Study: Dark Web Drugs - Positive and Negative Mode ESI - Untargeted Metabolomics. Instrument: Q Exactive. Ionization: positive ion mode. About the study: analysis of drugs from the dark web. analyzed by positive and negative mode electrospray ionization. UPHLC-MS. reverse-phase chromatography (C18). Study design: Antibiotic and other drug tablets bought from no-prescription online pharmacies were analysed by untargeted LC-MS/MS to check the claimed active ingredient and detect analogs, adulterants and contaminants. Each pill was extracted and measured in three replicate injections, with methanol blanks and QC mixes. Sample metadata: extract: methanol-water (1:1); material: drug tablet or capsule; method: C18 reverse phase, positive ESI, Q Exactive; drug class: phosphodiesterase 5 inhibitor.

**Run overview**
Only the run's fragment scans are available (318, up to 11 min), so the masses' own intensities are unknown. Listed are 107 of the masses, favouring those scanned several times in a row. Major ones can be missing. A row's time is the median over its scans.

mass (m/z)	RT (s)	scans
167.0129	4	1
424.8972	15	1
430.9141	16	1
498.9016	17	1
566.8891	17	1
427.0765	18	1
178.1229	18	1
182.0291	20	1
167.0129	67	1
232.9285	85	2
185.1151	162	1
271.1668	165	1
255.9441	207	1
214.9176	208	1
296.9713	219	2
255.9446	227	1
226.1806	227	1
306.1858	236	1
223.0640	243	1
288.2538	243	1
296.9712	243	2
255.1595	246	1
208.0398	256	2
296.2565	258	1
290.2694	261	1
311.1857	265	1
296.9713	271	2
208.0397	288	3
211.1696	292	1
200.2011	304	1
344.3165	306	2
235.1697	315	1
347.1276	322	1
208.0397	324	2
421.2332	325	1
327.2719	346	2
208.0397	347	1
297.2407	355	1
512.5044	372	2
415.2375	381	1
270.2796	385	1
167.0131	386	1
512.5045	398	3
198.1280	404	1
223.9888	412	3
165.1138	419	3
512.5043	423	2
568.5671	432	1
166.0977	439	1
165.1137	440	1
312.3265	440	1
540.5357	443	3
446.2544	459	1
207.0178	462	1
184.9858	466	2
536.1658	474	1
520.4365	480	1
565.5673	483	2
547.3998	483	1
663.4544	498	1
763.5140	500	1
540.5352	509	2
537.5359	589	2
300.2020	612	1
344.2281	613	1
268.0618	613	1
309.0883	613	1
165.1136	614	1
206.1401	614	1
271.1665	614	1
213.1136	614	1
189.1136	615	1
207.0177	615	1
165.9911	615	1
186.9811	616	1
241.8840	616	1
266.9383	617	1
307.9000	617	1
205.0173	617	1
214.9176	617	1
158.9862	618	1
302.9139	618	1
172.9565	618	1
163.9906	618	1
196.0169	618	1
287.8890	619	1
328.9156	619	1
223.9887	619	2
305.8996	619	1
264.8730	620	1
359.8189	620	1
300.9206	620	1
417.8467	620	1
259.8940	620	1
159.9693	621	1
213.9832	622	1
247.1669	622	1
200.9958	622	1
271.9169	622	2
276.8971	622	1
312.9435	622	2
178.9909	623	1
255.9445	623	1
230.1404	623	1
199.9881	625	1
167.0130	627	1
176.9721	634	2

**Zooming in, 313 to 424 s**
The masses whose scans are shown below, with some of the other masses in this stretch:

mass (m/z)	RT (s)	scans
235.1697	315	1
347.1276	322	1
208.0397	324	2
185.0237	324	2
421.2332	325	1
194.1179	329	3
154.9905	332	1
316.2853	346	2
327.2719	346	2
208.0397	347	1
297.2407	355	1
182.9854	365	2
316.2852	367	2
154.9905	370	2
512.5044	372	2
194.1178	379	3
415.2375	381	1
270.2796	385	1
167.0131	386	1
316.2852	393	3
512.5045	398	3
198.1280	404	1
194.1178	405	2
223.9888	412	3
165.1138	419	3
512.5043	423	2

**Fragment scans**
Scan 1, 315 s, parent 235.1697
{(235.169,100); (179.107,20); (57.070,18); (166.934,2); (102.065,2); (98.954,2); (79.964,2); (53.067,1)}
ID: Tentatively 3,5-Ditert-butyl-4-hydroxybenzaldehyde, CC(C)(C)c1cc(C=O)cc(C(C)(C)C)c1O (C15H22O2, [M+H]+).
Peak formulas, by exact mass:
  57.070 C4H9+
  179.107 C11H15O2+ (loss of C4H8)
  235.169 C15H23O2+ (precursor)
Ranked candidates for C15H22O2 [M+H]+:
  3,5-Ditert-butyl-4-hydroxybenzaldehyde, CC(C)(C)c1cc(C=O)cc(C(C)(C)C)c1O (0.53)
  3,5-Di-tert-butylsalicylaldehyde, CC(C)(C)c1cc(C=O)c(O)c(C(C)(C)C)c1 (0.07)
  other (0.40)

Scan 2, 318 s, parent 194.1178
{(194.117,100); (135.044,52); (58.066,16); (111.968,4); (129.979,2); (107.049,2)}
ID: Tentatively (4-carboxyphenyl)methyl-trimethylazanium, C[N+](C)(C)Cc1ccc(C(=O)O)cc1 (C11H16NO2, [M]+).
Peak formulas, by exact mass:
  58.066 C3H8N+
  107.049 C7H7O+ (loss of C4H9NO)
  135.044 C8H7O2+ (loss of C3H9N)
  194.117 C11H16NO2+ (precursor)
Ranked candidates for C11H16NO2 [M]+:
  (4-carboxyphenyl)methyl-trimethylazanium, C[N+](C)(C)Cc1ccc(C(=O)O)cc1 (0.58)
  (3-carboxyphenyl)methyl-trimethylazanium, C[N+](C)(C)Cc1cccc(C(=O)O)c1 (0.06)
  other (0.36)

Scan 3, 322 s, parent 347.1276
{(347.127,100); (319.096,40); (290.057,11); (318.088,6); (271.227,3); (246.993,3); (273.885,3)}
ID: Ion formula probably C22H19O4+.
Peak formulas, by exact mass:
  290.057 C18H10O4+•
  318.088 C20H14O4+•
  319.096 C20H15O4+ (loss of C2H4)
  347.127 C22H19O4+ (precursor)

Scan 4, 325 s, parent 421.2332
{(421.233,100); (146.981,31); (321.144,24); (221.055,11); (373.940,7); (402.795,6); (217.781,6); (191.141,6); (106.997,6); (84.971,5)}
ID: Tentatively Tri(butoxyethyl)phosphate, CCCCOCCOP(=O)(OCCOCCCC)OCCOCCCC (C18H39O7P, [M+Na]+). Likely class: Organic phosphoric acids and derivatives.
Peak formulas, by exact mass:
  146.981 C2H5NaO4P+
  221.055 C6H15NaO5P+
  321.144 C12H27NaO6P+
  421.233 C18H39NaO7P+ (precursor)
Ranked candidates for C18H39O7P [M+Na]+:
  Tri(butoxyethyl)phosphate, CCCCOCCOP(=O)(OCCOCCCC)OCCOCCCC (0.74)
  other (0.26)

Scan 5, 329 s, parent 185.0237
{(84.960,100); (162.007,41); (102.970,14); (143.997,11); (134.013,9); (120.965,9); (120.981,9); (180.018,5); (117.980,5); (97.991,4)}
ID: Likely calcium adduct ion: CaC5H9N2O3+.

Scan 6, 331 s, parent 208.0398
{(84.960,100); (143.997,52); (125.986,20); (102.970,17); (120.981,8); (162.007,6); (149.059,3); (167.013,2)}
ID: Likely calcium adduct ion: CaC7H10N3O2+.

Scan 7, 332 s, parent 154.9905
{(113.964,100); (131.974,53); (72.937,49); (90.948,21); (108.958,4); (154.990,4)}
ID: Likely inorganic or metal-containing ion.

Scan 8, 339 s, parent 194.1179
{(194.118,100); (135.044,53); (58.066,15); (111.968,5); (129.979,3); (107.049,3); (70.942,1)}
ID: Tentatively (4-carboxyphenyl)methyl-trimethylazanium, C[N+](C)(C)Cc1ccc(C(=O)O)cc1 (C11H16NO2, [M]+).
Peak formulas, by exact mass:
  58.066 C3H8N+
  107.049 C7H7O+ (loss of C4H9NO)
  135.044 C8H7O2+ (loss of C3H9N)
  194.118 C11H16NO2+ (precursor)
Ranked candidates for C11H16NO2 [M]+:
  (4-carboxyphenyl)methyl-trimethylazanium, C[N+](C)(C)Cc1ccc(C(=O)O)cc1 (0.58)
  (3-carboxyphenyl)methyl-trimethylazanium, C[N+](C)(C)Cc1cccc(C(=O)O)c1 (0.06)
  other (0.36)

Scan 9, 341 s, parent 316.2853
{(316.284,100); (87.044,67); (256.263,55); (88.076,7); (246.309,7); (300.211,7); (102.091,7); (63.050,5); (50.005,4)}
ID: Likely formula C18H37NO3 ([M+H]+, ion C18H38NO3+).
Peak formulas, by exact mass:
  87.044 C4H7O2+
  88.076 C4H10NO+
  102.091 C5H12NO+
  256.263 C16H34NO+ (loss of C2H4O2)
  316.284 C18H38NO3+ (precursor)
Ranked candidates for C18H37NO3 [M+H]+:
  2-[dodecyl(2-hydroxyethyl)amino]ethyl acetate, CCCCCCCCCCCCN(CCO)CCOC(C)=O (0.51)
  other (0.49)

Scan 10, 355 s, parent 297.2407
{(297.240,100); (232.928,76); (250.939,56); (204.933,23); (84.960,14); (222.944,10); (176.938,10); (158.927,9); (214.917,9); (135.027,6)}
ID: Likely inorganic or metal-containing ion.

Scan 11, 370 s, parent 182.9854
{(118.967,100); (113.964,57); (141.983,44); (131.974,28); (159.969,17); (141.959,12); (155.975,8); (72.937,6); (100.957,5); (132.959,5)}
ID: Likely inorganic or metal-containing ion.

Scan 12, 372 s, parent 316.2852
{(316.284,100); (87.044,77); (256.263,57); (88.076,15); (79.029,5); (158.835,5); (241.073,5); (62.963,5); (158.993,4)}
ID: Likely formula C18H37NO3 ([M+H]+, ion C18H38NO3+).
Peak formulas, by exact mass:
  87.044 C4H7O2+
  88.076 C4H10NO+
  256.263 C16H34NO+ (loss of C2H4O2)
  316.284 C18H38NO3+ (precursor)
Ranked candidates for C18H37NO3 [M+H]+:
  2-[dodecyl(2-hydroxyethyl)amino]ethyl acetate, CCCCCCCCCCCCN(CCO)CCOC(C)=O (0.51)
  other (0.49)

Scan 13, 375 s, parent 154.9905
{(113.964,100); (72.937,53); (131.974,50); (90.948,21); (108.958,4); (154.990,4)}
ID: Likely inorganic or metal-containing ion.

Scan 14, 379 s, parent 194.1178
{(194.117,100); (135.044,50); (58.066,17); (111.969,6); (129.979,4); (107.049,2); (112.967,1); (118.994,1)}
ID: Tentatively (4-carboxyphenyl)methyl-trimethylazanium, C[N+](C)(C)Cc1ccc(C(=O)O)cc1 (C11H16NO2, [M]+).
Peak formulas, by exact mass:
  58.066 C3H8N+
  135.044 C8H7O2+ (loss of C3H9N)
  194.117 C11H16NO2+ (precursor)
Ranked candidates for C11H16NO2 [M]+:
  (4-carboxyphenyl)methyl-trimethylazanium, C[N+](C)(C)Cc1ccc(C(=O)O)cc1 (0.58)
  (3-carboxyphenyl)methyl-trimethylazanium, C[N+](C)(C)Cc1cccc(C(=O)O)c1 (0.06)
  other (0.36)

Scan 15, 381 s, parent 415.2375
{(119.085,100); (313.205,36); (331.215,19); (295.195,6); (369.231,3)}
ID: Ranked ion formulas (unconfirmed): C19H35N4O4S+ 0.52. The first would be C19H34N4O4S as [M+H]+. Assuming C19H35N4O4S+: peaks explained: 331.215 C15H31N4O2S+, 313.205 C15H29N4OS+, 295.195 C15H27N4S+, 119.085 C9H11+. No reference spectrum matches.

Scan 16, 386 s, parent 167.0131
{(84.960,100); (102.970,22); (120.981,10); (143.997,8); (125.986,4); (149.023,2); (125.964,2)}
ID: Likely inorganic or metal-containing ion.

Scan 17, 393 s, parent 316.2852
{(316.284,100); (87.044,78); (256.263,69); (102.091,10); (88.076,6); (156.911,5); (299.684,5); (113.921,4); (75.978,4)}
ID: Likely formula C18H37NO3 ([M+H]+, ion C18H38NO3+).
Peak formulas, by exact mass:
  87.044 C4H7O2+
  88.076 C4H10NO+
  102.091 C5H12NO+
  256.263 C16H34NO+ (loss of C2H4O2)
  316.284 C18H38NO3+ (precursor)
Ranked candidates for C18H37NO3 [M+H]+:
  2-[dodecyl(2-hydroxyethyl)amino]ethyl acetate, CCCCCCCCCCCCN(CCO)CCOC(C)=O (0.51)
  other (0.49)

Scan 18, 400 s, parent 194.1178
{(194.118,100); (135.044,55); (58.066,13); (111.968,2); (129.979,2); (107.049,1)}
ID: Tentatively (4-carboxyphenyl)methyl-trimethylazanium, C[N+](C)(C)Cc1ccc(C(=O)O)cc1 (C11H16NO2, [M]+).
Peak formulas, by exact mass:
  58.066 C3H8N+
  135.044 C8H7O2+ (loss of C3H9N)
  194.118 C11H16NO2+ (precursor)
Ranked candidates for C11H16NO2 [M]+:
  (4-carboxyphenyl)methyl-trimethylazanium, C[N+](C)(C)Cc1ccc(C(=O)O)cc1 (0.58)
  (3-carboxyphenyl)methyl-trimethylazanium, C[N+](C)(C)Cc1cccc(C(=O)O)c1 (0.06)
  other (0.36)

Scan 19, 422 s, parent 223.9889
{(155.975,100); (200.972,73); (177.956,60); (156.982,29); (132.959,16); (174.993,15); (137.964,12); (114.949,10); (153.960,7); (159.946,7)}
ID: Likely inorganic or metal-containing ion.

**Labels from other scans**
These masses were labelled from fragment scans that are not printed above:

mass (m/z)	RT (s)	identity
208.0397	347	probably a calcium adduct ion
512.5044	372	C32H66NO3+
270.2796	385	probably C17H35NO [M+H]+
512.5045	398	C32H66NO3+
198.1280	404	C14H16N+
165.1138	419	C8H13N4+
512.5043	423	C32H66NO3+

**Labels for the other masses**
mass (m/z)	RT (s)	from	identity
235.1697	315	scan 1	tentatively 3,5-Ditert-butyl-4-hydroxybenzaldehyde, C15H22O2 [M+H]+, usually a lab contaminant
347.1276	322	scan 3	tentatively C22H19O4+
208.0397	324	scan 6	probably a calcium adduct ion
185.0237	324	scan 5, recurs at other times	probably a calcium adduct ion (perhaps background, or a peak's tail)
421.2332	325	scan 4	tentatively Tri(butoxyethyl)phosphate, C18H39O7P [M+Na]+, usually a lab contaminant
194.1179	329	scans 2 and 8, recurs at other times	tentatively (4-carboxyphenyl)methyl-trimethylazanium, C11H16NO2 [M]+, usually a lab contaminant (perhaps background, or a peak's tail)
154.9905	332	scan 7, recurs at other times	probably an inorganic or metal-containing ion (perhaps background, or a peak's tail)
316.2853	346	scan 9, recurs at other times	probably C18H37NO3 [M+H]+ (perhaps background, or a peak's tail)
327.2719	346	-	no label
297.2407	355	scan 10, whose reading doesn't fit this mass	no label
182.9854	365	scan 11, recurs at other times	probably an inorganic or metal-containing ion (perhaps background, or a peak's tail)
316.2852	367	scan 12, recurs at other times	probably C18H37NO3 [M+H]+ (perhaps background, or a peak's tail)
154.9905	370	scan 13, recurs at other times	probably an inorganic or metal-containing ion (perhaps background, or a peak's tail)
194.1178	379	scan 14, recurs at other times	tentatively (4-carboxyphenyl)methyl-trimethylazanium, C11H16NO2 [M]+, usually a lab contaminant (perhaps background, or a peak's tail)
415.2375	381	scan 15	no label
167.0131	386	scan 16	probably an inorganic or metal-containing ion
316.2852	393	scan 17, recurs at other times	probably C18H37NO3 [M+H]+ (perhaps background, or a peak's tail)
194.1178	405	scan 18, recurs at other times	tentatively (4-carboxyphenyl)methyl-trimethylazanium, C11H16NO2 [M]+, usually a lab contaminant (perhaps background, or a peak's tail)
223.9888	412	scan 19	probably an inorganic or metal-containing ion